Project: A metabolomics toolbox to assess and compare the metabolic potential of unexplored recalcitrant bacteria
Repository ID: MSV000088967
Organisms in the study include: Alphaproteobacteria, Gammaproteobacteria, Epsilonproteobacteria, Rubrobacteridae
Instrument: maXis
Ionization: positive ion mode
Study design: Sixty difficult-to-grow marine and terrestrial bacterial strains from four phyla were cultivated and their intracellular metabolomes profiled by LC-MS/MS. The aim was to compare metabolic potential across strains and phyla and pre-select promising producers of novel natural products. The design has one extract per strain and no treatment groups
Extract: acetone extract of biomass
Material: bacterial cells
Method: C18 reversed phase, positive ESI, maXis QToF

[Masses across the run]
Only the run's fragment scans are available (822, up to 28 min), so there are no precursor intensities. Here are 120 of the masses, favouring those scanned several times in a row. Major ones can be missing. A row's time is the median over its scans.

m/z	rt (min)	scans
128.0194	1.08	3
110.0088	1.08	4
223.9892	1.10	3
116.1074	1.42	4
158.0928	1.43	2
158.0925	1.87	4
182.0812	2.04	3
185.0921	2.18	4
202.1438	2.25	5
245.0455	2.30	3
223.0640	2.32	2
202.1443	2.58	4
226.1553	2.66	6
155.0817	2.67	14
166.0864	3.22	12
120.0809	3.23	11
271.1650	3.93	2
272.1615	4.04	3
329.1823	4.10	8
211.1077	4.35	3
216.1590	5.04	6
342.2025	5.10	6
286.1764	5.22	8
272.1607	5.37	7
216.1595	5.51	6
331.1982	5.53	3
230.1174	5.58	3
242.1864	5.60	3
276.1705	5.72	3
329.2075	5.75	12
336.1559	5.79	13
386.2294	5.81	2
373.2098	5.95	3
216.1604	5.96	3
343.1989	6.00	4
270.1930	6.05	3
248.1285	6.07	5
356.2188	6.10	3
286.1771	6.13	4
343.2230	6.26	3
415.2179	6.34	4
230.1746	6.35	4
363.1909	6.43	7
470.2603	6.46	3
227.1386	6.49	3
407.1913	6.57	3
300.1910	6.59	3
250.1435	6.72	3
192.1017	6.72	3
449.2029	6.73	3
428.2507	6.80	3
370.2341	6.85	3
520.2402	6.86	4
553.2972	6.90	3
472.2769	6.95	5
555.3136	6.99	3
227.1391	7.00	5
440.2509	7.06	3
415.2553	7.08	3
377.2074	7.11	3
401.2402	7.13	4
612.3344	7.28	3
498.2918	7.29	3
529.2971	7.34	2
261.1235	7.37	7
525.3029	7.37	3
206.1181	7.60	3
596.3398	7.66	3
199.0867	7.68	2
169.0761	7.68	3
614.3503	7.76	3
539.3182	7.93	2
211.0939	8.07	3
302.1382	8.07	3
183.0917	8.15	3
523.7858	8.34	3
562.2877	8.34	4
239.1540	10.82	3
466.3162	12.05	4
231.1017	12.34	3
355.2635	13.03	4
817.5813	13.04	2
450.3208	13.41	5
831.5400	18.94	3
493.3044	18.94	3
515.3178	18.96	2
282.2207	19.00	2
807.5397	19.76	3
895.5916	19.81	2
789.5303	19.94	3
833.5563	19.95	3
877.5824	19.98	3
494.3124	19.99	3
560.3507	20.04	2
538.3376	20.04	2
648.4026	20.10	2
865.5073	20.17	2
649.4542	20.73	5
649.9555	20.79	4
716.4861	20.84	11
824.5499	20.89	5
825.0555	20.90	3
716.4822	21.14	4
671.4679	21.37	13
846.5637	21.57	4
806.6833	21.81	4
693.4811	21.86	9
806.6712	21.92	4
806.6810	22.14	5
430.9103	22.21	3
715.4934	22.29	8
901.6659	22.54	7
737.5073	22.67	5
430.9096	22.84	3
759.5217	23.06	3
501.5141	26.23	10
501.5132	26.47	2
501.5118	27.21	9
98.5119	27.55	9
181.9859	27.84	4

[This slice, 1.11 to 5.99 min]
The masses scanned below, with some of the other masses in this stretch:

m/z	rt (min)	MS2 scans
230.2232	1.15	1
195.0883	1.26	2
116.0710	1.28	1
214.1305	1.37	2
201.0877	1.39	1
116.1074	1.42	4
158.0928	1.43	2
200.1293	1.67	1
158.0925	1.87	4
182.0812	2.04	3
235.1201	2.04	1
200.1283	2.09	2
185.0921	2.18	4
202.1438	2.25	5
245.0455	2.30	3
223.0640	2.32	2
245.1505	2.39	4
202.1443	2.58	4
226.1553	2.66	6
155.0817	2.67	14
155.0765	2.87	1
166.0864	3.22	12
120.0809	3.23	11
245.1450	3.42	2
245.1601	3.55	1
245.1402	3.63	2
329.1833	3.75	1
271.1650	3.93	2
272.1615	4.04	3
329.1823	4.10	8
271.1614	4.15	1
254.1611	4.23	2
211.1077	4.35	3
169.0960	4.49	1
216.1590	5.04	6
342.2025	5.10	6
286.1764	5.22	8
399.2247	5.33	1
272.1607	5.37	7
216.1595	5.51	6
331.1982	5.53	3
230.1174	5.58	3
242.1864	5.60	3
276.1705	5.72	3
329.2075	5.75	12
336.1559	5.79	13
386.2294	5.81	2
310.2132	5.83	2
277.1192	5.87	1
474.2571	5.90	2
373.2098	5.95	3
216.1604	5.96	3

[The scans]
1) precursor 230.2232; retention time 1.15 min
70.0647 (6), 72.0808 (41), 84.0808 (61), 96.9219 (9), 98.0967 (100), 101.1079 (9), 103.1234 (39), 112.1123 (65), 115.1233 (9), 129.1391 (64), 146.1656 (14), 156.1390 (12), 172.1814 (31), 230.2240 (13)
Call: Tentative composition C12H28N3O+. Confidence 0.52.
Assigned peaks: m/z 70.0647 C4H8N+ | m/z 72.0808 C4H10N+ | m/z 84.0808 C5H10N+ | m/z 98.0967 C6H12N+ | m/z 101.1079 C5H13N2+ | m/z 103.1234 C5H15N2+ | m/z 112.1123 C7H14N+ | m/z 115.1233 C6H15N2+ | m/z 129.1391 C7H17N2+ | m/z 146.1656 C7H20N3+ loss of C5H8O | m/z 156.1390 C9H18NO+ loss of C3H10N2 | m/z 172.1814 C9H22N3+ loss of C3H6O | m/z 230.2240 C12H28N3O+ precursor

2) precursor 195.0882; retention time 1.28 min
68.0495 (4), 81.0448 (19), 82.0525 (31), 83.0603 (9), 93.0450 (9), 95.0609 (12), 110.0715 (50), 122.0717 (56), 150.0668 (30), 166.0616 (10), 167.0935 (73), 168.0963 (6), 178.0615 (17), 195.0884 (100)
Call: Composition C8H11N4O2+; not identified further. Confidence 1.00.
Assigned peaks: m/z 68.0495 C4H6N+ | m/z 81.0448 C4H5N2+ | m/z 83.0603 C4H7N2+ | m/z 93.0450 C5H5N2+ | m/z 95.0609 C5H7N2+ | m/z 110.0715 C5H8N3+ loss of C3H3NO2 | m/z 122.0717 C6H8N3+ loss of C2H3NO2 | m/z 150.0668 C7H8N3O+ loss of CH3NO | m/z 166.0616 C7H8N3O2+ loss of CH3N | m/z 167.0935 C7H11N4O+ loss of CO | m/z 178.0615 C8H8N3O2+ loss of NH3 | m/z 195.0884 C8H11N4O2+ precursor

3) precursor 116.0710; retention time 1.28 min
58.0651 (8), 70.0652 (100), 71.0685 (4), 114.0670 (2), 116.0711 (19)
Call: Proline, O=C(O)C1CCCN1; C5H9NO2, [M+H]+. No standard was run. Confidence 0.92.
Assigned peaks: m/z 58.0651 C3H8N+ loss of C2H2O2 | m/z 70.0652 C4H8N+ pyrrolinium (proline/pyrrolidine immonium)
Candidates for C5H9NO2 [M+H]+, with the chance of each: 92% Proline, O=C(O)C1CCCN1 | 8% none of these

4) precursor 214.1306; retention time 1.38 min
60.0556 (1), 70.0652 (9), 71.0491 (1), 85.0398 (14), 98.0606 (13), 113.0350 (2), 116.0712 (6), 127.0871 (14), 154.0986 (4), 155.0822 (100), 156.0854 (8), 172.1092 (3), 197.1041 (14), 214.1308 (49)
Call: Ion C8H16N5O2+, likely [M+H]+ of C8H15N5O2; structure open. Confidence 0.99.
Assigned peaks: m/z 70.0652 C4H8N+ | m/z 85.0398 C3H5N2O+ | m/z 98.0606 C5H8NO+ | m/z 116.0712 C5H10NO2+ loss of C3H6N4 | m/z 127.0871 C6H11N2O+ loss of C2H5N3O | m/z 155.0822 C7H11N2O2+ loss of CH5N3 | m/z 197.1041 C8H13N4O2+ loss of NH3 | m/z 214.1308 C8H16N5O2+ precursor
Candidates for C8H15N5O2 [M+H]+, with the chance of each: 46% 2-[3-[(2S)-3,6-dioxopiperazin-2-yl]propyl]guanidine, NC(N)=NCCCC1NC(=O)CNC1=O | 54% none of these

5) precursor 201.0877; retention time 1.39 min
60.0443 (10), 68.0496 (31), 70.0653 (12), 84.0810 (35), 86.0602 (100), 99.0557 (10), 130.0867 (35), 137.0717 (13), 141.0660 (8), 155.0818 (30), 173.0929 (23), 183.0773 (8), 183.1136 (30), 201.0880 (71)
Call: Ion C8H13N2O4+, likely [M+H]+ of C8H12N2O4; structure open. Confidence 0.76.
Assigned peaks: m/z 60.0443 C2H6NO+ | m/z 68.0496 C4H6N+ | m/z 70.0653 C4H8N+ | m/z 84.0810 C5H10N+ | m/z 86.0602 C4H8NO+ | m/z 99.0557 C4H7N2O+ | m/z 130.0867 C6H12NO2+ loss of C2HNO2 | m/z 137.0717 C7H9N2O+ loss of CH2O2 + H2O | m/z 141.0660 C6H9N2O2+ loss of C2H4O2 | m/z 155.0818 C7H11N2O2+ loss of CH2O2 | m/z 173.0929 C7H13N2O3+ loss of CO | m/z 183.0773 C8H11N2O3+ loss of H2O | m/z 201.0880 C8H13N2O4+ precursor
Candidates, with the chance of each: 20% O=C1C(CO)N=C(O)C2CC(O)CN12 as [M+H]+ | 9% Hydroxyprolyl-Serine, O=C(O)C(CO)NC(=O)C1CC(O)CN1 as [M+H-H2O]+ | 7% O=C1C(CO)NC(=O)C2(O)CCCN12 as [M+H]+ (in silico) | 3% NC1COC2CCC(C(=O)O)N2C1=O as [M+H]+ | 61% none of these

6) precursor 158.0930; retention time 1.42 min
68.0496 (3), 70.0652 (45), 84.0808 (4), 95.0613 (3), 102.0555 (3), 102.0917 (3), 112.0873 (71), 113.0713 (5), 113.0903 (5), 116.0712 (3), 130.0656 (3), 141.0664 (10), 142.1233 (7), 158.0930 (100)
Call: Ion C6H12N3O2+, likely [M+H]+ of C6H11N3O2; structure open. Confidence 0.96.
Assigned peaks: m/z 68.0496 C4H6N+ loss of C2H6N2O2 | m/z 70.0652 C4H8N+ loss of C2H4N2O2 | m/z 84.0808 C5H10N+ loss of CH2N2O2 | m/z 95.0613 C5H7N2+ loss of CH5NO2 | m/z 102.0555 C4H8NO2+ loss of C2H4N2 | m/z 102.0917 C5H12NO+ loss of CN2O | m/z 112.0873 C5H10N3+ loss of CH2O2 | m/z 113.0713 C5H9N2O+ loss of CH3NO | m/z 116.0712 C5H10NO2+ loss of CH2N2 | m/z 141.0664 C6H9N2O2+ loss of NH3 | m/z 158.0930 C6H12N3O2+ precursor
Candidates for C6H11N3O2 [M+H]+, with the chance of each: 30% 2-amino-5-(cyanoamino)pentanoic acid, N#CNCCCC(N)C(=O)O | 23% NC1=NCCCC(C(=O)O)N1 | 4% 2-amino-2-(propyliminomethylimino)acetic acid, CCCN=CN=C(N)C(=O)O | 43% none of these

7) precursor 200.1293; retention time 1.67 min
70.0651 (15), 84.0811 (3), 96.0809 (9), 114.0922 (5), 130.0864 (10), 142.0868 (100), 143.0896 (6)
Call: Ion C10H18NO3+, likely [M+H]+ of C10H17NO3; structure open. Confidence 0.93.
Assigned peaks: m/z 70.0651 C4H8N+ | m/z 96.0809 C6H10N+ | m/z 114.0922 C6H12NO+ loss of C4H6O2 | m/z 130.0864 C6H12NO2+ loss of C4H6O | m/z 142.0868 C7H12NO2+ loss of C3H6O
Candidates for C10H17NO3 [M+H]+, with the chance of each: 18% CC(=O)CC(C)N1CCCC1C(=O)O | 82% none of these

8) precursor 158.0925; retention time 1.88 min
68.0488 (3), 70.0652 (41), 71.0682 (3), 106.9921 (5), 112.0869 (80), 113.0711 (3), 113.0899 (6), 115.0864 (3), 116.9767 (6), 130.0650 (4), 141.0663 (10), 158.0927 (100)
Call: Ion C6H12N3O2+, likely [M+H]+ of C6H11N3O2; structure open. Confidence 0.96. Likely class: Carboxylic acids and derivatives.
Assigned peaks: m/z 70.0652 C4H8N+ loss of C2H4N2O2 | m/z 112.0869 C5H10N3+ loss of CH2O2 | m/z 113.0711 C5H9N2O+ loss of CH3NO | m/z 115.0864 C5H11N2O+ loss of HNCO | m/z 141.0663 C6H9N2O2+ loss of NH3 | m/z 158.0927 C6H12N3O2+ precursor
Candidates for C6H11N3O2 [M+H]+, with the chance of each: 30% 2-amino-5-(cyanoamino)pentanoic acid, N#CNCCCC(N)C(=O)O | 23% NC1=NCCCC(C(=O)O)N1 | 4% 2-amino-2-(propyliminomethylimino)acetic acid, CCCN=CN=C(N)C(=O)O | 43% none of these

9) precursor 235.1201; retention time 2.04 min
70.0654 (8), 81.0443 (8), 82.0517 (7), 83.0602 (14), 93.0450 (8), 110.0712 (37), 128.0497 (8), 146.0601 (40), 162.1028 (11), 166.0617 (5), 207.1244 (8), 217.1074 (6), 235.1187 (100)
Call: Tentatively Cyclo(his-pro), O=C1C(Cc2cnc[nH]2)N=C(O)C2CCCN12 (C11H14N4O2, [M+H]+). Confidence 0.68.
Assigned peaks: m/z 70.0654 C4H8N+ | m/z 81.0443 C4H5N2+ | m/z 83.0602 C4H7N2+ | m/z 93.0450 C5H5N2+ | m/z 110.0712 C5H8N3+ | m/z 128.0497 C9H6N+ | m/z 146.0601 C9H8NO+ loss of C2H7N3O | m/z 162.1028 C9H12N3+ loss of C2H3NO2 | m/z 166.0617 C7H8N3O2+ loss of C4H7N | m/z 207.1244 C10H15N4O+ loss of CO | m/z 217.1074 C11H13N4O+ loss of H2O | m/z 235.1187 C11H15N4O2+ precursor
Candidates for C11H14N4O2 [M+H]+, with the chance of each: 68% Cyclo(his-pro), O=C1C(Cc2cnc[nH]2)N=C(O)C2CCCN12 | 32% none of these

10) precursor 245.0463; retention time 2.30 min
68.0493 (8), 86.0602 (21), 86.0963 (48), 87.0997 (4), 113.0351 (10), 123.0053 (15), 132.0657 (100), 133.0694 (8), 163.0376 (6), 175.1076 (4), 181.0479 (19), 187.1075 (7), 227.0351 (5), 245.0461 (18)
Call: Unknown.

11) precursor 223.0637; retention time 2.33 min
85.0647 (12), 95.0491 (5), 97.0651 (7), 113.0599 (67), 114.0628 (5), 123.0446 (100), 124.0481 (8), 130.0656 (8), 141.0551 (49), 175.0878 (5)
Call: Fragments with one fitting formula: 130.0656 C9H8N+, 113.0599 C6H9O2+, 97.0651 C6H9O+.

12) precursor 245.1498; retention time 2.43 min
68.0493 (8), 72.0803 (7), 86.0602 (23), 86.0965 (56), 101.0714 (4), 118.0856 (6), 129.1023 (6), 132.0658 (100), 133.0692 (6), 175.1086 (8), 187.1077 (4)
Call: [M+H]+ of C11H20N2O4; a weak lead is CC(C)CC(N)C(=O)N1CC(O)CC1C(=O)O or something close to it. Confidence 0.69.
Assigned peaks: m/z 68.0493 C4H6N+ | m/z 72.0803 C4H10N+ | m/z 86.0602 C4H8NO+ | m/z 86.0965 C5H12N+ | m/z 118.0856 C5H12NO2+ | m/z 129.1023 C6H13N2O+ | m/z 132.0658 C5H10NO3+ | m/z 175.1086 C7H15N2O3+ loss of C4H6O

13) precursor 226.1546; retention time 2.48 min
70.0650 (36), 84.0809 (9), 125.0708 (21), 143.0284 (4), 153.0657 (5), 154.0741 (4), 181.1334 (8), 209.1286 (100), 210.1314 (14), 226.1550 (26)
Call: Ion C11H20N3O2+, likely [M+H]+ of C11H19N3O2; structure open. Confidence 0.81.
Assigned peaks: m/z 70.0650 C4H8N+ | m/z 84.0809 C5H10N+ | m/z 125.0708 C6H9N2O+ | m/z 153.0657 C7H9N2O2+ loss of C4H11N | m/z 181.1334 C10H17N2O+ loss of CH3NO | m/z 209.1286 C11H17N2O2+ loss of NH3 | m/z 226.1550 C11H20N3O2+ precursor

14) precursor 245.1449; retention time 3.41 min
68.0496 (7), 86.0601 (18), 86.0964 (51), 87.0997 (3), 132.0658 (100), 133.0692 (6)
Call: Fragments with one fitting formula: 86.0964 C5H12N+, 86.0601 C4H8NO+, 68.0496 C4H6N+. Possible markers: 86.0964 (leucine or isoleucine immonium).

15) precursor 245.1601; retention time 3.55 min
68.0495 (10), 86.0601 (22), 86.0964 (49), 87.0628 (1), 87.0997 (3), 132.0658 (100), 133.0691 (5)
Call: Formula candidates: C10H21N4O3+ 0.62. If right, neutral C10H20N4O3, [M+H]+. Under C10H21N4O3+: assigned product ions: 132.0658 C5H10NO3+, 86.0964 C5H12N+, 86.0601 C4H8NO+, 68.0495 C4H6N+.

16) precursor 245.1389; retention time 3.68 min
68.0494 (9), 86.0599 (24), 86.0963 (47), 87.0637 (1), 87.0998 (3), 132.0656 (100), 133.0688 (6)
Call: Fragments with one fitting formula: 86.0963 C5H12N+, 86.0599 C4H8NO+, 68.0494 C4H6N+. Possible markers: 86.0963 (leucine or isoleucine immonium).

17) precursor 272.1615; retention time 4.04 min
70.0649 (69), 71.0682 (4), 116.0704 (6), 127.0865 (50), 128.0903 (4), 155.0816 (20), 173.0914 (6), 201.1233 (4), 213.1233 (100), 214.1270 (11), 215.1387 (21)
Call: Ion C12H22N3O4+, likely [M+H]+ of C12H21N3O4; structure open. Confidence 0.99.
Assigned peaks: m/z 70.0649 C4H8N+ | m/z 116.0704 C5H10NO2+ | m/z 127.0865 C6H11N2O+ | m/z 155.0816 C7H11N2O2+ | m/z 173.0914 C7H13N2O3+ loss of C5H9NO | m/z 201.1233 C9H17N2O3+ loss of C3H5NO | m/z 213.1233 C10H17N2O3+ loss of C2H5NO | m/z 215.1387 C10H19N2O3+ loss of C2H3NO
Candidates for C12H21N3O4 [M+H]+, with the chance of each: 28% Gly-Pro-Val, CC(C)C(NC(=O)C1CCCN1C(=O)CN)C(=O)O | 72% none of these

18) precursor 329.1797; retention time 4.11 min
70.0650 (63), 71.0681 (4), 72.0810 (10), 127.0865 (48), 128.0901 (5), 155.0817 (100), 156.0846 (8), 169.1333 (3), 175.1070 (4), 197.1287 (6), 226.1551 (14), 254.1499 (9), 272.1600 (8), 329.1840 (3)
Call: Ion C14H25N4O5+, likely [M+H]+ of C14H24N4O5; structure open. Confidence 0.99. Likely class: Polypeptides.
Assigned peaks: m/z 70.0650 C4H8N+ | m/z 72.0810 C4H10N+ | m/z 127.0865 C6H11N2O+ | m/z 155.0817 C7H11N2O2+ | m/z 175.1070 C7H15N2O3+ | m/z 197.1287 C10H17N2O2+ | m/z 226.1551 C11H20N3O2+ | m/z 254.1499 C12H20N3O3+ loss of C2H5NO2 | m/z 272.1600 C12H22N3O4+ loss of C2H3NO | m/z 329.1840 C14H25N4O5+ precursor
Candidates for C14H24N4O5 [M+H]+, with the chance of each: 20% CC(C)C(NC(=O)C1CCCN1C(=O)CN)C(=O)NCC(=O)O (in silico) | 80% none of these

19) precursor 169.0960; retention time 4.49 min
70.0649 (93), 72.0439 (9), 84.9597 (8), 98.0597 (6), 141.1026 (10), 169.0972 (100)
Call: Ion C8H13N2O2+, likely [M+H]+ of C8H12N2O2; structure open. Confidence 0.99.
Assigned peaks: m/z 70.0649 C4H8N+ loss of C4H5NO2 | m/z 72.0439 C3H6NO+ loss of C5H7NO | m/z 98.0597 C5H8NO+ loss of C3H5NO | m/z 141.1026 C7H13N2O+ loss of CO | m/z 169.0972 C8H13N2O2+ precursor
Candidates for C8H12N2O2 [M+H]+, with the chance of each: 35% Cyclo(-Ala-Pro), CC1N=C(O)C2CCCN2C1=O | 6% CN1CC(=O)N2CCCC2C1=O | 59% none of these

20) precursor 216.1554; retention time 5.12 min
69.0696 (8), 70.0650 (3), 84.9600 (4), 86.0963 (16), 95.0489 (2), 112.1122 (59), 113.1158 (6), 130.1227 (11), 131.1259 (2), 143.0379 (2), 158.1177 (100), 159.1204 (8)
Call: Not annotated.

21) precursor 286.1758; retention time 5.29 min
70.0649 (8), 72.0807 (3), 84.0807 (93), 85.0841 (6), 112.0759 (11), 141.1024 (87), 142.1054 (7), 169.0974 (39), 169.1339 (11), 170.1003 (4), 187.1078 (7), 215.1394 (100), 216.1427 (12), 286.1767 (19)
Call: Ion C13H24N3O4+, likely [M+H]+ of C13H23N3O4; structure open. Confidence 0.97.
Assigned peaks: m/z 70.0649 C4H8N+ | m/z 84.0807 C5H10N+ | m/z 112.0759 C6H10NO+ | m/z 141.1024 C7H13N2O+ | m/z 169.0974 C8H13N2O2+ | m/z 169.1339 C9H17N2O+ | m/z 187.1078 C8H15N2O3+ loss of C5H9NO | m/z 215.1394 C10H19N2O3+ loss of C3H5NO | m/z 286.1767 C13H24N3O4+ precursor

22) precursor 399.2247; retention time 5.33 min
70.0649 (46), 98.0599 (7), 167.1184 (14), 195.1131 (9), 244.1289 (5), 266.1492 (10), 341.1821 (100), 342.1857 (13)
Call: Formula candidates: C18H31N4O6+ 0.11. Fragments with one fitting formula: 167.1184 C9H15N2O+, 70.0649 C4H8N+. Possible markers: 70.0649 (proline immonium).

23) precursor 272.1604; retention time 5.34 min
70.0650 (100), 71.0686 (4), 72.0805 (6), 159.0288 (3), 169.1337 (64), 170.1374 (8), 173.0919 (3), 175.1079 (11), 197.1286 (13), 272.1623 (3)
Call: [M+H]+ of C12H21N3O4; probably Pro-Val-Gly, CC(C)C(NC(=O)C1CCCN1)C(=O)NCC(=O)O or a near isomer. Confidence 0.80. Likely class: Carboxylic acids and derivatives.
Assigned peaks: m/z 70.0650 C4H8N+ | m/z 72.0805 C4H10N+ | m/z 169.1337 C9H17N2O+ | m/z 175.1079 C7H15N2O3+ loss of C5H7NO | m/z 197.1286 C10H17N2O2+ loss of C2H5NO2 | m/z 272.1623 C12H22N3O4+ precursor

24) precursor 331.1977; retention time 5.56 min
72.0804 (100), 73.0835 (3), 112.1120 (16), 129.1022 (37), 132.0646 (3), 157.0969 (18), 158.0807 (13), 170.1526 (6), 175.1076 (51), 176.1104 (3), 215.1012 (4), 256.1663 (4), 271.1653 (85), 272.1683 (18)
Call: Ion C14H27N4O5+, likely [M+H]+ of C14H26N4O5; structure open. This scan alone may not settle the call. Confidence 0.73.
Assigned peaks: m/z 72.0804 C4H10N+ | m/z 112.1120 C7H14N+ | m/z 129.1022 C6H13N2O+ | m/z 157.0969 C7H13N2O2+ | m/z 158.0807 C7H12NO3+ | m/z 175.1076 C7H15N2O3+ | m/z 256.1663 C12H22N3O3+ loss of C2H5NO2 | m/z 271.1653 C13H23N2O4+ loss of CH4N2O

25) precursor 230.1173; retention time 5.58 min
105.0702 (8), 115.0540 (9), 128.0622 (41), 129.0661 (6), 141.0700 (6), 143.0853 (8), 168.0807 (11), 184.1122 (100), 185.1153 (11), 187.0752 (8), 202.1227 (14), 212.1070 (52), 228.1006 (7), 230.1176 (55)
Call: Composition C14H16NO2+; not identified further. Confidence 0.99.
Assigned peaks: m/z 105.0702 C8H9+ | m/z 115.0540 C9H7+ | m/z 128.0622 C10H8+• | m/z 141.0700 C11H9+ loss of C3H7NO2 | m/z 143.0853 C11H11+ loss of C3H5NO2 | m/z 168.0807 C12H10N+ loss of C2H6O2 | m/z 184.1122 C13H14N+ loss of CH2O2 | m/z 187.0752 C12H11O2+ loss of C2H5N | m/z 202.1227 C13H16NO+ loss of CO | m/z 212.1070 C14H14NO+ loss of H2O | m/z 230.1176 C14H16NO2+ precursor

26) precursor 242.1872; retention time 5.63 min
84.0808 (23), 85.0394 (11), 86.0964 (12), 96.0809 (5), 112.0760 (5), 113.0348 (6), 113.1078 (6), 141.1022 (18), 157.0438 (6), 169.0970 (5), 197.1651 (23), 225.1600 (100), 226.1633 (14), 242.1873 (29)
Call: Ion C12H24N3O2+, likely [M+H]+ of C12H23N3O2; structure open. Confidence 0.74.
Assigned peaks: m/z 84.0808 C5H10N+ | m/z 85.0394 C3H5N2O+ | m/z 86.0964 C5H12N+ | m/z 96.0809 C6H10N+ | m/z 112.0760 C6H10NO+ | m/z 113.0348 C4H5N2O2+ | m/z 113.1078 C6H13N2+ | m/z 141.1022 C7H13N2O+ | m/z 169.0970 C8H13N2O2+ loss of C4H11N | m/z 197.1651 C11H21N2O+ loss of CH3NO | m/z 225.1600 C12H21N2O2+ loss of NH3 | m/z 242.1873 C12H24N3O2+ precursor
Candidates for C12H23N3O2 [M+H]+, with the chance of each: 40% 3-(4-aminobutyl)-6-(2-methylpropyl)piperazine-2,5-dione, CC(C)CC1NC(=O)C(CCCCN)NC1=O | 10% 3-(4-aminobutyl)-6-[(2S)-butan-2-yl]piperazine-2,5-dione, CCC(C)C1NC(=O)C(CCCCN)NC1=O (in silico) | 50% none of these

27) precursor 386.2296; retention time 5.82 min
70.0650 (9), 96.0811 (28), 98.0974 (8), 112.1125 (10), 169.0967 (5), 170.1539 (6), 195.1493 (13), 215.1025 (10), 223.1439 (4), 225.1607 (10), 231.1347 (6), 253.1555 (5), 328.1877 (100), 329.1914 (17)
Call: Formula candidates: C18H32N3O6+ 0.09. Fragments with one fitting formula: 112.1125 C7H14N+, 96.0811 C6H10N+, 70.0650 C4H8N+.

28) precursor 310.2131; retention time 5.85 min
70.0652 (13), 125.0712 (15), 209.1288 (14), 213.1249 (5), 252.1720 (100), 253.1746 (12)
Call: Formula candidates: C16H28N3O3+ 0.76. If right, neutral C16H27N3O3, [M+H]+. Under C16H28N3O3+: assigned product ions: 209.1288 C11H17N2O2+, 125.0712 C6H9N2O+, 70.0652 C4H8N+.

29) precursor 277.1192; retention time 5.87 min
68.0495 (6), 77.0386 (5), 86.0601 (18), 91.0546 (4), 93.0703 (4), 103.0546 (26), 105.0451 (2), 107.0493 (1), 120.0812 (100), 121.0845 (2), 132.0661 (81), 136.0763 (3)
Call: Tentative composition C14H17N2O4+. Confidence 0.71.
Assigned peaks: m/z 68.0495 C4H6N+ | m/z 77.0386 C6H5+ | m/z 86.0601 C4H8NO+ | m/z 91.0546 C7H7+ | m/z 93.0703 C7H9+ | m/z 103.0546 C8H7+ | m/z 120.0812 C8H10N+ | m/z 132.0661 C5H10NO3+

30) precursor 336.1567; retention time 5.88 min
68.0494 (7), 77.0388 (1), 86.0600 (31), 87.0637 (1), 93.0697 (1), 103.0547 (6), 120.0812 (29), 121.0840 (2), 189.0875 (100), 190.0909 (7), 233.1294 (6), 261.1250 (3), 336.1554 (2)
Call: Ion C16H22N3O5+, likely [M+H]+ of C16H21N3O5; structure open. Confidence 1.00.
Assigned peaks: m/z 68.0494 C4H6N+ | m/z 86.0600 C4H8NO+ | m/z 103.0547 C8H7+ | m/z 120.0812 C8H10N+ | m/z 189.0875 C7H13N2O4+ | m/z 233.1294 C13H17N2O2+ | m/z 336.1554 C16H22N3O5+ precursor
Candidates for C16H21N3O5 [M+H]+, with the chance of each: 22% NC(Cc1ccccc1)C(=O)N1CC(O)CC1C(=O)NCC(=O)O (in silico) | 78% none of these

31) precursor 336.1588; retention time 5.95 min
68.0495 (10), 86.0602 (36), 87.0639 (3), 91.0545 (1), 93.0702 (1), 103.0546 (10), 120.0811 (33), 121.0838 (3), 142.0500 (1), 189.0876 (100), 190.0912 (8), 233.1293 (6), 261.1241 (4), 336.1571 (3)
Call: Formula candidates: C13H26N3O5S+ 0.15. Fragments with one fitting formula: 120.0811 C8H10N+, 103.0546 C8H7+, 86.0602 C4H8NO+, 68.0495 C4H6N+. Possible markers: 120.0811 (phenylalanine immonium).

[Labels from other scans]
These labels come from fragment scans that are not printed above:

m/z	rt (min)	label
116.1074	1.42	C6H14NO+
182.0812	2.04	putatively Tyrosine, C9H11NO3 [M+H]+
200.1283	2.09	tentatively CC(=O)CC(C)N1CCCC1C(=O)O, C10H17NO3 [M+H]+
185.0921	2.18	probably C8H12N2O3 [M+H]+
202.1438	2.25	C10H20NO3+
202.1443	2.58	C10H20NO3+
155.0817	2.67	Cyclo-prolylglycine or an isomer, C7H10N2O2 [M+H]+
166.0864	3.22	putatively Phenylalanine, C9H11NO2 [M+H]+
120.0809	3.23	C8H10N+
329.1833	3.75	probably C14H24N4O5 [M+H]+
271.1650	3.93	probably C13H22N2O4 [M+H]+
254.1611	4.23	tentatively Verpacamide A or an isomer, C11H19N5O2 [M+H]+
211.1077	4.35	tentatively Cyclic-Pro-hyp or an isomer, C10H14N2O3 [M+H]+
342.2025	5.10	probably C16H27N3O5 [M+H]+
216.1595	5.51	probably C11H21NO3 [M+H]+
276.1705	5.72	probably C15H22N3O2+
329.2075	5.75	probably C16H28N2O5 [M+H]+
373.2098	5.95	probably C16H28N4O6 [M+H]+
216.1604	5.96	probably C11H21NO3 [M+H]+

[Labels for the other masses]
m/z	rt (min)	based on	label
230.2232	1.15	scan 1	tentatively C12H28N3O+
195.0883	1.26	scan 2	C8H11N4O2+
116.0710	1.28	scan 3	Proline, C5H9NO2 [M+H]+
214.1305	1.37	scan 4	probably C8H15N5O2 [M+H]+
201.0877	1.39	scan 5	probably C8H12N2O4 [M+H]+
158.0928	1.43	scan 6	probably C6H11N3O2 [M+H]+
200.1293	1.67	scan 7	probably C10H17NO3 [M+H]+
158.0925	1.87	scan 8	probably C6H11N3O2 [M+H]+
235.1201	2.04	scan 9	tentatively Cyclo(his-pro), C11H14N4O2 [M+H]+
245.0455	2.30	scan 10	unknown
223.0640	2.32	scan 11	unknown
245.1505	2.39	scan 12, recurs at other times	tentatively CC(C)CC(N)C(=O)N1CC(O)CC1C(=O)O or an isomer, C11H20N2O4 [M+H]+ (perhaps background, or a peak's tail)
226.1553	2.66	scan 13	probably C11H19N3O2 [M+H]+
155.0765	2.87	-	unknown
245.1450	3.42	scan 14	unknown
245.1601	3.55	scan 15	unknown
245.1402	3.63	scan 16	unknown
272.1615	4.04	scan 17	probably C12H21N3O4 [M+H]+
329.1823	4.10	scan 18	probably C14H24N4O5 [M+H]+
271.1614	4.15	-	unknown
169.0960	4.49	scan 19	probably C8H12N2O2 [M+H]+
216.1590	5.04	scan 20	unknown
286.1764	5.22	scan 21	probably C13H23N3O4 [M+H]+
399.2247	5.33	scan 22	unknown
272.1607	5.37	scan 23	likely Pro-Val-Gly or an isomer, C12H21N3O4 [M+H]+
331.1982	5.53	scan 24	probably C14H26N4O5 [M+H]+
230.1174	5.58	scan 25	C14H16NO2+
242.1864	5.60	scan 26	probably C12H23N3O2 [M+H]+
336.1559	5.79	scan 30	probably C16H21N3O5 [M+H]+
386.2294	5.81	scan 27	unknown
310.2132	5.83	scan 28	unknown
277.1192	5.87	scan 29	tentatively C14H17N2O4+
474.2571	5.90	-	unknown